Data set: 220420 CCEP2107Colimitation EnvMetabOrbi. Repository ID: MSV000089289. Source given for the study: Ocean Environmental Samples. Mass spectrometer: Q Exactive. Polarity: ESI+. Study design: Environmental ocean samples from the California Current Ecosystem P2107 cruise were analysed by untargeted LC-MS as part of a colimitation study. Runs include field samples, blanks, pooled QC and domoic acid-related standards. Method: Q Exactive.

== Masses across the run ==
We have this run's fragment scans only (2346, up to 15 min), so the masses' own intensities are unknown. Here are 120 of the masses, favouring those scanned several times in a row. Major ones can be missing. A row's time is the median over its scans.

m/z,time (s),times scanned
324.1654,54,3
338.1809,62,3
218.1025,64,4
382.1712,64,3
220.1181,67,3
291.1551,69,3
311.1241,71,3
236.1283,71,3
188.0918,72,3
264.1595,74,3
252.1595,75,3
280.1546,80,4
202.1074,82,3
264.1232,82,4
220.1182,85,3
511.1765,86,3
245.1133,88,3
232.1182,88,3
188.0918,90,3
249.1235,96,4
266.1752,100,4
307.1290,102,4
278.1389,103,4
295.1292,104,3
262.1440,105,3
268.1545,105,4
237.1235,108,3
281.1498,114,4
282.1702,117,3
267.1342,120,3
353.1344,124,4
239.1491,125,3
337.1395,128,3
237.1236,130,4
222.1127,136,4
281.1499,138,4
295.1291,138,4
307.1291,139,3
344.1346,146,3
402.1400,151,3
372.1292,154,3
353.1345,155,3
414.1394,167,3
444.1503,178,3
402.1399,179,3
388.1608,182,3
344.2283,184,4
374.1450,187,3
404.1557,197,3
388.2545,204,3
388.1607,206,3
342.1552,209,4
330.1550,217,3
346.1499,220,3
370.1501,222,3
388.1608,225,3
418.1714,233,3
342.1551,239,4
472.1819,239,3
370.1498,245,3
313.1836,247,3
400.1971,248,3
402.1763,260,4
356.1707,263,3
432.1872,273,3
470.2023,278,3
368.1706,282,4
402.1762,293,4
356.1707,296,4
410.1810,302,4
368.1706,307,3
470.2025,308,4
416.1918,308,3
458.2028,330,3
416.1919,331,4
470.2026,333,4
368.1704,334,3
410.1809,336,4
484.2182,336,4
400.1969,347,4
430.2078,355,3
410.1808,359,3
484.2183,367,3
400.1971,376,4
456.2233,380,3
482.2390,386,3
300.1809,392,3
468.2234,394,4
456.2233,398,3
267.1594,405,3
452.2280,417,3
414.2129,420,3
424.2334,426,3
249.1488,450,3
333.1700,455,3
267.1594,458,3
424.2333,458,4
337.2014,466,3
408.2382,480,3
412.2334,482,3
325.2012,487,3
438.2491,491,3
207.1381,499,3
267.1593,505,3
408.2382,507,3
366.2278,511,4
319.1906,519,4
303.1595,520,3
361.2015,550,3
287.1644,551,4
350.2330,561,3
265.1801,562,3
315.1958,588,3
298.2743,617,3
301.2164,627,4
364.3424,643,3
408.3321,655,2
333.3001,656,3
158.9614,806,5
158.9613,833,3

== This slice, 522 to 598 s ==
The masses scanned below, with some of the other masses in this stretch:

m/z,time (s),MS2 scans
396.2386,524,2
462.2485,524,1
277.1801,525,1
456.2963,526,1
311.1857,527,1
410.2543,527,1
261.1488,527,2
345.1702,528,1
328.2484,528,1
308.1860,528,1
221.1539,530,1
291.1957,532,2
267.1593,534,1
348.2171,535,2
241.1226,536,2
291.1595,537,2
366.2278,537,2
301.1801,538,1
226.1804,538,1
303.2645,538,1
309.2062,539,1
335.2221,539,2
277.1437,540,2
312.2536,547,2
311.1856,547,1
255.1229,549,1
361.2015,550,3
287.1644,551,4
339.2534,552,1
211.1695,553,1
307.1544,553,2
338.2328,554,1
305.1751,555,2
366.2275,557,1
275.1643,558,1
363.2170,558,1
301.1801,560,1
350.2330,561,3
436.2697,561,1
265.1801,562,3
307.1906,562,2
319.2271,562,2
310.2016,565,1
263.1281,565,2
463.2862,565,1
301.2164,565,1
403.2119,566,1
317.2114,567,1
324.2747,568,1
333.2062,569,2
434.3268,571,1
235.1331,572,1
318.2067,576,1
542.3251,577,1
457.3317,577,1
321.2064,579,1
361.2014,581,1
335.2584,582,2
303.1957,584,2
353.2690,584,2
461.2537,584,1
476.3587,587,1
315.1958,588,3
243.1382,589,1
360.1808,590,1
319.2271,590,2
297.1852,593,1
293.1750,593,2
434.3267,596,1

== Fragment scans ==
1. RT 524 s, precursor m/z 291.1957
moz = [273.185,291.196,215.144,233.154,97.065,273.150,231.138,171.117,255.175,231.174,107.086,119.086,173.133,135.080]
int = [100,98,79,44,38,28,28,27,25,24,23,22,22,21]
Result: The ion is C18H27O3+.
Annotated peaks:
m/z 291.196 precursor
m/z 273.185 C18H25O2+ (loss of H2O)
m/z 255.175 C18H23O+ (loss of 2 H2O)
m/z 233.154 C15H21O2+ (loss of C3H6O)
m/z 231.174 C16H23O+ (loss of C2H4O2)
m/z 231.138 C15H19O2+ (loss of C3H8O)
m/z 215.144 C15H19O+ (loss of C3H8O2)
m/z 173.133 C13H17+ (loss of C5H10O3)
m/z 171.117 C13H15+ (loss of C5H12O3)
m/z 119.086 C9H11+ (loss of C9H16O3)
m/z 107.086 C8H11+ (loss of C10H16O3)
m/z 97.065 C6H9O+ (loss of C12H18O2)

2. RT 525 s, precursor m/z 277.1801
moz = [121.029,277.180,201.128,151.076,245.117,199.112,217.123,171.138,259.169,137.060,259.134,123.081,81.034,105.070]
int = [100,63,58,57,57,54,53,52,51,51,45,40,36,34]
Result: The ion is C17H25O3+.
Annotated peaks:
m/z 277.180 precursor
m/z 259.169 C17H23O2+ (loss of H2O)
m/z 217.123 C14H17O2+ (loss of C3H8O)
m/z 201.128 C14H17O+ (loss of C3H8O2)
m/z 199.112 C14H15O+
m/z 171.138 C10H19O2+ (loss of C7H6O)
m/z 151.076 C9H11O2+ (loss of C8H14O)
m/z 137.060 C8H9O2+ (loss of C9H16O)
m/z 123.081 C8H11O+ (loss of C9H14O2)
m/z 121.029 C7H5O2+ (loss of C10H20O)
m/z 105.070 C8H9+ (loss of C9H16O3)
m/z 81.034 C5H5O+ (loss of C12H20O2)

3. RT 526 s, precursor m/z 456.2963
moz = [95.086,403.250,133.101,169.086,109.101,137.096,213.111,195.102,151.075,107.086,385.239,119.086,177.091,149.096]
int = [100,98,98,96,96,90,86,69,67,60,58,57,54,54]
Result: Likely formula C24H38O7 ([M+NH4]+, ion C24H42NO7+).
Annotated peaks:
m/z 213.111 C11H17O4+
m/z 195.102 C11H15O3+
m/z 177.091 C11H13O2+
m/z 169.086 C9H13O3+
m/z 151.075 C9H11O2+
m/z 149.096 C10H13O+
m/z 137.096 C9H13O+
m/z 119.086 C9H11+
m/z 109.101 C8H13+
m/z 107.086 C8H11+
m/z 95.086 C7H11+

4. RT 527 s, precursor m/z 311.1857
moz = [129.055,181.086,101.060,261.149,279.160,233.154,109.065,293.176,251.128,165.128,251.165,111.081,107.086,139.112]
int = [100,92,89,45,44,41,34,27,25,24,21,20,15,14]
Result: The ion is C17H27O5+.
Annotated peaks:
m/z 293.176 C17H25O4+ (loss of H2O)
m/z 279.160 C16H23O4+ (loss of CH4O)
m/z 261.149 C16H21O3+
m/z 251.165 C15H23O3+ (loss of C2H4O2)
m/z 251.128 C14H19O4+ (loss of C3H8O)
m/z 233.154 C15H21O2+ (loss of C2H6O3)
m/z 181.086 C10H13O3+ (loss of C7H14O2)
m/z 165.128 C11H17O+ (loss of C6H10O4)
m/z 139.112 C9H15O+ (loss of C8H12O4)
m/z 129.055 C6H9O3+ (loss of C11H18O2)
m/z 111.081 C7H11O+
m/z 109.065 C7H9O+
m/z 107.086 C8H11+
m/z 101.060 C5H9O2+

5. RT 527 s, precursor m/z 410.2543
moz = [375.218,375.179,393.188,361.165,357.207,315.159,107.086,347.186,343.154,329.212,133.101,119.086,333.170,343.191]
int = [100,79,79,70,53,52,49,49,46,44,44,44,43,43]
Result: Likely formula C22H32O6 ([M+NH4]+, ion C22H36NO6+).
Annotated peaks:
m/z 375.218 C22H31O5+ (loss of H2O + NH3)
m/z 357.207 C22H29O4+ (loss of 2 H2O + NH3)
m/z 347.186 C20H27O5+
m/z 343.191 C21H27O4+
m/z 333.170 C19H25O5+
m/z 329.212 C21H29O3+
m/z 315.159 C19H23O4+
m/z 119.086 C9H11+
m/z 107.086 C8H11+

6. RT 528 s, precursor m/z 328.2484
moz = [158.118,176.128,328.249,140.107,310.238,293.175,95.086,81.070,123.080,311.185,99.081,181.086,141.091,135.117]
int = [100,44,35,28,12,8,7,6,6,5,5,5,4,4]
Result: [M+H]+ of C18H33NO4; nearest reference CC(C)CC1NC(=O)CCCCCCCC(C)OC(=O)CC1O, or a close isomer.
Annotated peaks:
m/z 328.249 precursor
m/z 310.238 C18H32NO3+ (loss of H2O)
m/z 176.128 C8H18NO3+ (loss of C10H16O)
m/z 158.118 C8H16NO2+ (loss of C10H18O2)
m/z 140.107 C8H14NO+ (loss of C10H20O3)
m/z 135.117 C10H15+ (loss of C8H19NO4)
m/z 123.080 C8H11O+

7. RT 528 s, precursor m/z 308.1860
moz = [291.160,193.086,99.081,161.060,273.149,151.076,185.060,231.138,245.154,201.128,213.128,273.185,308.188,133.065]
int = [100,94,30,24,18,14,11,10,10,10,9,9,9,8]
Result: Likely formula C17H22O4 ([M+NH4]+, ion C17H26NO4+).
Annotated peaks:
m/z 308.188 precursor
m/z 291.160 C17H23O4+ (loss of NH3)
m/z 273.149 C17H21O3+ (loss of H2O + NH3)
m/z 245.154 C16H21O2+ (loss of CH5NO2)
m/z 231.138 C15H19O2+ (loss of C2H7NO2)
m/z 213.128 C15H17O+
m/z 201.128 C14H17O+ (loss of C3H9NO3)
m/z 193.086 C11H13O3+ (loss of C6H13NO)
m/z 161.060 C10H9O2+ (loss of C7H17NO2)
m/z 151.076 C9H11O2+ (loss of C8H15NO2)
m/z 133.065 C9H9O+ (loss of C8H17NO3)
m/z 99.081 C6H11O+

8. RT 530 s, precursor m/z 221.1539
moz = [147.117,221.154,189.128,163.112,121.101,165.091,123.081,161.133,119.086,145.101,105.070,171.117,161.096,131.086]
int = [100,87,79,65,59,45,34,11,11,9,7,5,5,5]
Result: The ion is C14H21O2+.
Annotated peaks:
m/z 221.154 precursor
m/z 189.128 C13H17O+ (loss of CH4O)
m/z 171.117 C13H15+
m/z 165.091 C10H13O2+ (loss of C4H8)
m/z 163.112 C11H15O+ (loss of C3H6O)
m/z 161.133 C12H17+ (loss of C2H4O2)
m/z 161.096 C11H13O+ (loss of C3H8O)
m/z 147.117 C11H15+ (loss of C3H6O2)
m/z 131.086 C10H11+ (loss of C4H10O2)
m/z 123.081 C8H11O+ (loss of C6H10O)
m/z 119.086 C9H11+ (loss of C5H10O2)
m/z 105.070 C8H9+ (loss of C6H12O2)

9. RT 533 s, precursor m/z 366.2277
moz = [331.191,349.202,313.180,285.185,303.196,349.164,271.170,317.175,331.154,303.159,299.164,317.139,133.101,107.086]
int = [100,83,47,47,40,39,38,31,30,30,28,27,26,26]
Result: Likely formula C20H28O5 ([M+NH4]+, ion C20H32NO5+).
Annotated peaks:
m/z 349.202 C20H29O5+ (loss of NH3)
m/z 331.191 C20H27O4+ (loss of H2O + NH3)
m/z 317.175 C19H25O4+
m/z 313.180 C20H25O3+ (loss of 2 H2O + NH3)
m/z 303.196 C19H27O3+ (loss of CH5NO2)
m/z 303.159 C18H23O4+
m/z 299.164 C19H23O3+
m/z 285.185 C19H25O2+
m/z 271.170 C18H23O2+
m/z 107.086 C8H11+

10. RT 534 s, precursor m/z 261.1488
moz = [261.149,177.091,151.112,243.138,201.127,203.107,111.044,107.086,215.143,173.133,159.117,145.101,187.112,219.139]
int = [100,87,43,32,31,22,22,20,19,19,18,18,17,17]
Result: The ion is C16H21O3+.
Annotated peaks:
m/z 261.149 precursor
m/z 243.138 C16H19O2+ (loss of H2O)
m/z 219.139 C14H19O2+ (loss of C2H2O)
m/z 215.143 C15H19O+ (loss of CH2O2)
m/z 203.107 C13H15O2+ (loss of C3H6O)
m/z 201.127 C14H17O+ (loss of C2H4O2)
m/z 187.112 C13H15O+ (loss of C3H6O2)
m/z 177.091 C11H13O2+ (loss of C5H8O)
m/z 173.133 C13H17+ (loss of C3H4O3)
m/z 159.117 C12H15+ (loss of C4H6O3)
m/z 151.112 C10H15O+ (loss of C6H6O2)
m/z 111.044 C6H7O2+ (loss of C10H14O)
m/z 107.086 C8H11+ (loss of C8H10O3)

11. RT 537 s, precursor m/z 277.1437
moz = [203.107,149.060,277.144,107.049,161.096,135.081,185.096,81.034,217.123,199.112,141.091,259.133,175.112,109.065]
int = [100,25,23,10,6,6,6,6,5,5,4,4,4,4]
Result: The ion is C16H21O4+.
Annotated peaks:
m/z 277.144 precursor
m/z 259.133 C16H19O3+ (loss of H2O)
m/z 217.123 C14H17O2+ (loss of C2H4O2)
m/z 203.107 C13H15O2+ (loss of C3H6O2)
m/z 199.112 C14H15O+ (loss of C2H6O3)
m/z 185.096 C13H13O+ (loss of C3H8O3)
m/z 175.112 C12H15O+ (loss of C4H6O3)
m/z 161.096 C11H13O+ (loss of C5H8O3)
m/z 149.060 C9H9O2+ (loss of C7H12O2)
m/z 141.091 C8H13O2+ (loss of C8H8O2)
m/z 109.065 C7H9O+ (loss of C9H12O3)
m/z 107.049 C7H7O+ (loss of C9H14O3)
m/z 81.034 C5H5O+ (loss of C11H16O3)

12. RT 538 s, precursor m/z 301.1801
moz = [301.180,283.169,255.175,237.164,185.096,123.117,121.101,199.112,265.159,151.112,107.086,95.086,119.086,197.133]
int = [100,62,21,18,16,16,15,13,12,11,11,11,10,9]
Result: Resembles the [M+H]+ spectrum of 3,8,12,16-tetramethyl-7,18-dioxatricyclo[13.3.0.06,8]octadeca-2,11,15-trien-17-one (CC1=CCCC2(C)OC2CCC(C)=CC2OC(=O)C(C)=C2CC1, m/z 317.2111); the precursor differs by -CH4. (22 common, 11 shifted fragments) Ion C19H25O3+, neutral C19H24O3. Treat the relationship as a lead only.
Annotated peaks:
m/z 301.180 precursor
m/z 283.169 C19H23O2+ (loss of H2O)
m/z 265.159 C19H21O+ (loss of 2 H2O)
m/z 255.175 C18H23O+ (loss of CH2O2)
m/z 237.164 C18H21+ (loss of CH2O2 + H2O)
m/z 197.133 C15H17+ (loss of C4H8O3)
m/z 185.096 C13H13O+ (loss of C6H12O2)
m/z 151.112 C10H15O+ (loss of C9H10O2)
m/z 119.086 C9H11+ (loss of C10H14O3)
m/z 107.086 C8H11+ (loss of C11H14O3)
m/z 95.086 C7H11+

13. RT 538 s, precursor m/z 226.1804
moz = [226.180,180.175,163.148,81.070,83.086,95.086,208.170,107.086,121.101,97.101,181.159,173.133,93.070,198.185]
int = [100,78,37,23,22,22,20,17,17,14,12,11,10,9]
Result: Level 3: related to the [M+H-H2O]+ ion of Brassylic acid, O=C(O)CCCCCCCCCCCC(=O)O, with +HN -O (-0.9840 Da). 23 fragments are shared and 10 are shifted. Ion formula C13H24NO2+. Suggests O replaced by NH (such as acid to amide). The scaffold is a hypothesis.
Annotated peaks:
m/z 226.180 precursor
m/z 208.170 C13H22NO+ (loss of H2O)
m/z 181.159 C12H21O+ (loss of CH3NO)
m/z 180.175 C12H22N+ (loss of CH2O2)
m/z 173.133 C13H17+ (loss of 2 H2O + NH3)
m/z 163.148 C12H19+ (loss of CH5NO2)
m/z 107.086 C8H11+ (loss of C5H13NO2)
m/z 97.101 C7H13+ (loss of C6H11NO2)
m/z 95.086 C7H11+ (loss of C6H13NO2)
m/z 93.070 C7H9+ (loss of C6H15NO2)
m/z 83.086 C6H11+ (loss of C7H13NO2)
m/z 81.070 C6H9+ (loss of C7H15NO2)

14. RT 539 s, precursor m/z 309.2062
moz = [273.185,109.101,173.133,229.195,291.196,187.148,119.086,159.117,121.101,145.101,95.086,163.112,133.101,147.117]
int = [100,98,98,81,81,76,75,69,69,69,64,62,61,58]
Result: The ion is C18H29O4+.
Annotated peaks:
m/z 291.196 C18H27O3+ (loss of H2O)
m/z 273.185 C18H25O2+ (loss of 2 H2O)
m/z 229.195 C17H25+ (loss of CH4O4)
m/z 187.148 C14H19+ (loss of C4H10O4)
m/z 173.133 C13H17+ (loss of C5H12O4)
m/z 163.112 C11H15O+ (loss of C7H14O3)
m/z 159.117 C12H15+ (loss of C6H14O4)
m/z 147.117 C11H15+ (loss of C7H14O4)
m/z 119.086 C9H11+ (loss of C9H18O4)
m/z 109.101 C8H13+
m/z 95.086 C7H11+

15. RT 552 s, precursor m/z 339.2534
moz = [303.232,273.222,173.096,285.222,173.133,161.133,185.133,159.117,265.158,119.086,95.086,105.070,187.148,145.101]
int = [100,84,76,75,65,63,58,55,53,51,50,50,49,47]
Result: The ion is C20H35O4+.
Annotated peaks:
m/z 303.232 C20H31O2+ (loss of 2 H2O)
m/z 285.222 C20H29O+ (loss of 3 H2O)
m/z 273.222 C19H29O+
m/z 185.133 C14H17+
m/z 173.133 C13H17+
m/z 173.096 C12H13O+
m/z 161.133 C12H17+ (loss of C8H18O4)
m/z 159.117 C12H15+
m/z 119.086 C9H11+
m/z 105.070 C8H9+
m/z 95.086 C7H11+

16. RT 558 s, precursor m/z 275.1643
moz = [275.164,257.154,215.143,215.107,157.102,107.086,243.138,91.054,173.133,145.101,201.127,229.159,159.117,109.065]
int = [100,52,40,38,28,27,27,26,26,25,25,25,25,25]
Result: The ion is C17H23O3+.
Annotated peaks:
m/z 275.164 precursor
m/z 257.154 C17H21O2+ (loss of H2O)
m/z 243.138 C16H19O2+ (loss of CH4O)
m/z 229.159 C16H21O+ (loss of CH2O2)
m/z 215.143 C15H19O+ (loss of C2H4O2)
m/z 215.107 C14H15O2+ (loss of C3H8O)
m/z 201.127 C14H17O+ (loss of C3H6O2)
m/z 173.133 C13H17+ (loss of C4H6O3)
m/z 159.117 C12H15+ (loss of C5H8O3)
m/z 157.102 C12H13+ (loss of C5H10O3)
m/z 109.065 C7H9O+ (loss of C10H14O2)
m/z 107.086 C8H11+ (loss of C9H12O3)
m/z 91.054 C7H7+ (loss of C10H16O3)

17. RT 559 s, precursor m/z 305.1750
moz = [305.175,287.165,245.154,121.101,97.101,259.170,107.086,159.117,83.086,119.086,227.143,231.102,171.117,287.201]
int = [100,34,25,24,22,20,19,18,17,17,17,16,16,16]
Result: The ion is C18H25O4+. A better scan would help confirm this.
Annotated peaks:
m/z 305.175 precursor
m/z 287.165 C18H23O3+ (loss of H2O)
m/z 259.170 C17H23O2+ (loss of CH2O2)
m/z 245.154 C16H21O2+ (loss of C2H4O2)
m/z 231.102 C14H15O3+ (loss of C4H10O)
m/z 227.143 C16H19O+ (loss of C2H6O3)
m/z 171.117 C13H15+ (loss of C5H10O4)
m/z 159.117 C12H15+ (loss of C6H10O4)
m/z 119.086 C9H11+ (loss of C9H14O4)
m/z 107.086 C8H11+ (loss of C10H14O4)
m/z 97.101 C7H13+
m/z 83.086 C6H11+

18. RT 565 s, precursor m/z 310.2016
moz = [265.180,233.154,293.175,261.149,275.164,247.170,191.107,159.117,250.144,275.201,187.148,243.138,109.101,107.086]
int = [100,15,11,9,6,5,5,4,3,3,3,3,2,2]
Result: The ion is C17H28NO4+.
Annotated peaks:
m/z 293.175 C17H25O4+ (loss of NH3)
m/z 275.164 C17H23O3+ (loss of H2O + NH3)
m/z 265.180 C16H25O3+ (loss of CH3NO)
m/z 261.149 C16H21O3+
m/z 247.170 C16H23O2+ (loss of CH5NO2)
m/z 233.154 C15H21O2+ (loss of C2H7NO2)
m/z 191.107 C12H15O2+ (loss of C5H13NO2)

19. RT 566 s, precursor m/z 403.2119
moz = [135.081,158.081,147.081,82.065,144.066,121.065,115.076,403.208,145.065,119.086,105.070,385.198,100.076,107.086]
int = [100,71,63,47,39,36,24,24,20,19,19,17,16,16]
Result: The ion is C23H31O6+.
Annotated peaks:
m/z 403.208 precursor
m/z 147.081 C10H11O+
m/z 145.065 C10H9O+
m/z 121.065 C8H9O+
m/z 119.086 C9H11+
m/z 115.076 C6H11O2+
m/z 107.086 C8H11+
m/z 105.070 C8H9+
Ranked candidates for C23H30O6 [M+H]+:
Cortisone acetate, CC(=O)OCC(=O)C1(O)CCC2C3CCC4=CC(=O)CCC4(C)C3C(=O)CC21C (0.06)
CC(=O)OCC(O)C1(O)CCC2C3CCC4=CC(=O)C=CC4(C)C3C(=O)CC21C (0.04)
CC(=O)OC1=CC(=O)C=C2CCC3C(CCC4(C)C3CCC4(O)C(=O)CO)C21C (0.04)
something else (0.86)

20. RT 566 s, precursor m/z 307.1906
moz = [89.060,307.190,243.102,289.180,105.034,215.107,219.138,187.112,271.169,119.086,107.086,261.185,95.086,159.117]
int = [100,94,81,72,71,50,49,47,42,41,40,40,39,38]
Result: Likely formula C18H26O4 ([M+H]+, ion C18H27O4+). A better scan would help confirm this.
Annotated peaks:
m/z 307.190 precursor
m/z 289.180 C18H25O3+ (loss of H2O)
m/z 271.169 C18H23O2+ (loss of 2 H2O)
m/z 261.185 C17H25O2+ (loss of CH2O2)
m/z 219.138 C14H19O2+ (loss of C4H8O2)
m/z 187.112 C13H15O+ (loss of C5H12O3)
m/z 159.117 C12H15+ (loss of C6H12O4)
m/z 119.086 C9H11+ (loss of C9H16O4)
m/z 107.086 C8H11+
m/z 105.034 C7H5O+
m/z 95.086 C7H11+
Ranked candidates for C18H26O4 [M+H]+:
COC(=O)CCC1(C)C(C)CCC23COC(=O)C2=CCCC31 (0.17)
CCC1=C(C)C(O)(C=CC(C)=CC(=O)OC)C(C)(C)CC1=O (0.05)
COC(=O)C12CC3(C)CC(C)(CC(C=C(C)C(=O)O)(C3)C1)C2 (0.04)
something else (0.74)

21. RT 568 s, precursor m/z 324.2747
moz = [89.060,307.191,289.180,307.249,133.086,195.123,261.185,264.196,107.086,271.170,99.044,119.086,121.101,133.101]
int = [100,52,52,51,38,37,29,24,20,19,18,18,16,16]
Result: Likely formula C16H34O5 ([M+NH4]+, ion C16H38NO5+).
Annotated peaks:
m/z 307.249 C16H35O5+ (loss of NH3)
m/z 195.123 C8H19O5+ (loss of C8H19N)
m/z 119.086 C9H11+
m/z 107.086 C8H11+
m/z 99.044 C5H7O2+
m/z 89.060 C4H9O2+
Ranked candidates for C16H34O5 [M+NH4]+:
CCCCCCCCOCCOCCOCCOCCO (0.13)
something else (0.87)

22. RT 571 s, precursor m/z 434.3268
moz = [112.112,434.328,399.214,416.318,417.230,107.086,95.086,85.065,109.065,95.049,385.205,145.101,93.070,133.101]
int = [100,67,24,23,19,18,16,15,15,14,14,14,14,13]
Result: The ion is C26H44NO4+.
Annotated peaks:
m/z 434.328 precursor
m/z 112.112 C7H14N+
m/z 109.065 C7H9O+
m/z 107.086 C8H11+
m/z 95.086 C7H11+
m/z 95.049 C6H7O+
m/z 93.070 C7H9+
m/z 85.065 C5H9O+

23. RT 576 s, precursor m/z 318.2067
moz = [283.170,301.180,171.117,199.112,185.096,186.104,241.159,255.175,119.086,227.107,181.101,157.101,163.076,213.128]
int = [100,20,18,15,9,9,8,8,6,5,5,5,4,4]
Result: The ion is C19H28NO3+.
Annotated peaks:
m/z 301.180 C19H25O3+ (loss of NH3)
m/z 283.170 C19H23O2+ (loss of H2O + NH3)
m/z 255.175 C18H23O+ (loss of CH5NO2)
m/z 241.159 C17H21O+ (loss of C2H7NO2)
m/z 199.112 C14H15O+ (loss of C5H13NO2)
m/z 185.096 C13H13O+ (loss of C6H15NO2)
m/z 171.117 C13H15+ (loss of C6H13NO3)
m/z 163.076 C10H11O2+ (loss of C9H17NO)
m/z 157.101 C12H13+ (loss of C7H15NO3)
m/z 119.086 C9H11+ (loss of C10H17NO3)

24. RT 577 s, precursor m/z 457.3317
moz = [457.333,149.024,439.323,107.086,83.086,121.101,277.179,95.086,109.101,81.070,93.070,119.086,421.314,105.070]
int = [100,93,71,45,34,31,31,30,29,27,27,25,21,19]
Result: The ion is C29H45O4+.
Annotated peaks:
m/z 457.333 precursor
m/z 277.179 C17H25O3+ (loss of C12H20O)
m/z 149.024 C8H5O3+
m/z 119.086 C9H11+
m/z 109.101 C8H13+
m/z 107.086 C8H11+
m/z 105.070 C8H9+
m/z 95.086 C7H11+
m/z 93.070 C7H9+
m/z 83.086 C6H11+
m/z 81.070 C6H9+

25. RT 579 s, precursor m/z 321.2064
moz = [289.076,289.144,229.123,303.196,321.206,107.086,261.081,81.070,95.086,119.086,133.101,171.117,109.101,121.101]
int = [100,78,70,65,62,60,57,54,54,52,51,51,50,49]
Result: The ion is C19H29O4+.
Annotated peaks:
m/z 321.206 precursor
m/z 303.196 C19H27O3+ (loss of H2O)
m/z 171.117 C13H15+ (loss of C6H14O4)
m/z 119.086 C9H11+
m/z 109.101 C8H13+
m/z 107.086 C8H11+
m/z 95.086 C7H11+
m/z 81.070 C6H9+

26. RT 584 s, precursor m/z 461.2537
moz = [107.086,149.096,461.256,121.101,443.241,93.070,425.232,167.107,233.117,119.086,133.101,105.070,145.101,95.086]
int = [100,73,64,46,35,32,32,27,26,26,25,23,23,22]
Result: The ion is C26H37O7+.
Annotated peaks:
m/z 461.256 precursor
m/z 425.232 C26H33O5+ (loss of 2 H2O)
m/z 233.117 C14H17O3+
m/z 167.107 C10H15O2+
m/z 149.096 C10H13O+
m/z 119.086 C9H11+
m/z 107.086 C8H11+
m/z 105.070 C8H9+
m/z 95.086 C7H11+
m/z 93.070 C7H9+

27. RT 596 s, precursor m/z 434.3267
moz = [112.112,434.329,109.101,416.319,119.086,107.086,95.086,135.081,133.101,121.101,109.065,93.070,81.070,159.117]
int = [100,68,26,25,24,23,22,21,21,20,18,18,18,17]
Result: The ion is C26H44NO4+.
Annotated peaks:
m/z 434.329 precursor
m/z 159.117 C12H15+
m/z 119.086 C9H11+
m/z 112.112 C7H14N+
m/z 109.101 C8H13+
m/z 109.065 C7H9O+
m/z 107.086 C8H11+
m/z 95.086 C7H11+
m/z 93.070 C7H9+
m/z 81.070 C6H9+

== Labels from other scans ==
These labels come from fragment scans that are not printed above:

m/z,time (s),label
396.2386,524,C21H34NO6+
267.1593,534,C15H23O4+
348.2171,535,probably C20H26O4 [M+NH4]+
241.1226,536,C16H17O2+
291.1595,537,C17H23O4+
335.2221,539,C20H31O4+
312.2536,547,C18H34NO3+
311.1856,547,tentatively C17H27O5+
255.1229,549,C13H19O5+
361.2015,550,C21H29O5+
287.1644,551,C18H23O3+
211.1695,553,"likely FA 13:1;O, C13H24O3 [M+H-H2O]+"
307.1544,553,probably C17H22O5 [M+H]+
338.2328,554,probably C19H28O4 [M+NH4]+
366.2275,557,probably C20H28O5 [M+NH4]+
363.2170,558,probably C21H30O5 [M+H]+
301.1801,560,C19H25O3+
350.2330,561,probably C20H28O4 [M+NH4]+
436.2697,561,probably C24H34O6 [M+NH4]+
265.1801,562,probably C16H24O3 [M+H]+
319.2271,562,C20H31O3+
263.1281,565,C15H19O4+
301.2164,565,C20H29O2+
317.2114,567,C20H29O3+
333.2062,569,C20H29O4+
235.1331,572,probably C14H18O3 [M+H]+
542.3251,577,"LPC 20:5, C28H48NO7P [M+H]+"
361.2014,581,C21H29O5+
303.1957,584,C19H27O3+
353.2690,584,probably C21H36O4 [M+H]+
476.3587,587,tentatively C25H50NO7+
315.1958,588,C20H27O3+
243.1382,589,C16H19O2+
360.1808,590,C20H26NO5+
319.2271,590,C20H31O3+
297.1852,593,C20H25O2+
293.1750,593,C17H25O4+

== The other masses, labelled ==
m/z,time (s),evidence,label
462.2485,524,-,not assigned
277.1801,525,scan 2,C17H25O3+
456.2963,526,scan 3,probably C24H38O7 [M+NH4]+
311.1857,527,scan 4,C17H27O5+
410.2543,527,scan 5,probably C22H32O6 [M+NH4]+
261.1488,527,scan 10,C16H21O3+
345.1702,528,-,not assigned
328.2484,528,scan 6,"tentatively CC(C)CC1NC(=O)CCCCCCCC(C)OC(=O)CC1O or an isomer, C18H33NO4 [M+H]+"
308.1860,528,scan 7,probably C17H22O4 [M+NH4]+
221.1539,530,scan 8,C14H21O2+
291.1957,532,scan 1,C18H27O3+
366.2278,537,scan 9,probably C20H28O5 [M+NH4]+
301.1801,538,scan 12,probably C19H24O3 [M+H]+
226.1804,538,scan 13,C13H24NO2+
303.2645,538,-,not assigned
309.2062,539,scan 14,C18H29O4+
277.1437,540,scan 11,C16H21O4+
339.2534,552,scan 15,C20H35O4+
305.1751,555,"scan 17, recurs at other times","probably C18H25O4+ (perhaps background, or a peak's tail)"
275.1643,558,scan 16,C17H23O3+
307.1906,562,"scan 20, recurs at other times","probably C18H26O4 [M+H]+ (perhaps background, or a peak's tail)"
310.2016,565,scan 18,C17H28NO4+
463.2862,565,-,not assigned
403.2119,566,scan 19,C23H31O6+
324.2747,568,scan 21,probably C16H34O5 [M+NH4]+
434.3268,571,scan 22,C26H44NO4+
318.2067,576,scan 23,C19H28NO3+
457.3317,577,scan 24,C29H45O4+
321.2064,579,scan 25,C19H29O4+
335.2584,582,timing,probably [M+H-H2O]+ of the molecule that gives 353.2690 (C21H36O4)
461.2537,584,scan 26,C26H37O7+
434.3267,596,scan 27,C26H44NO4+

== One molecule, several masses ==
- At 584 s, 2 masses probably come from one molecule, C21H36O4: 353.2690 [M+H]+ and 335.2584 [M+H-H2O]+.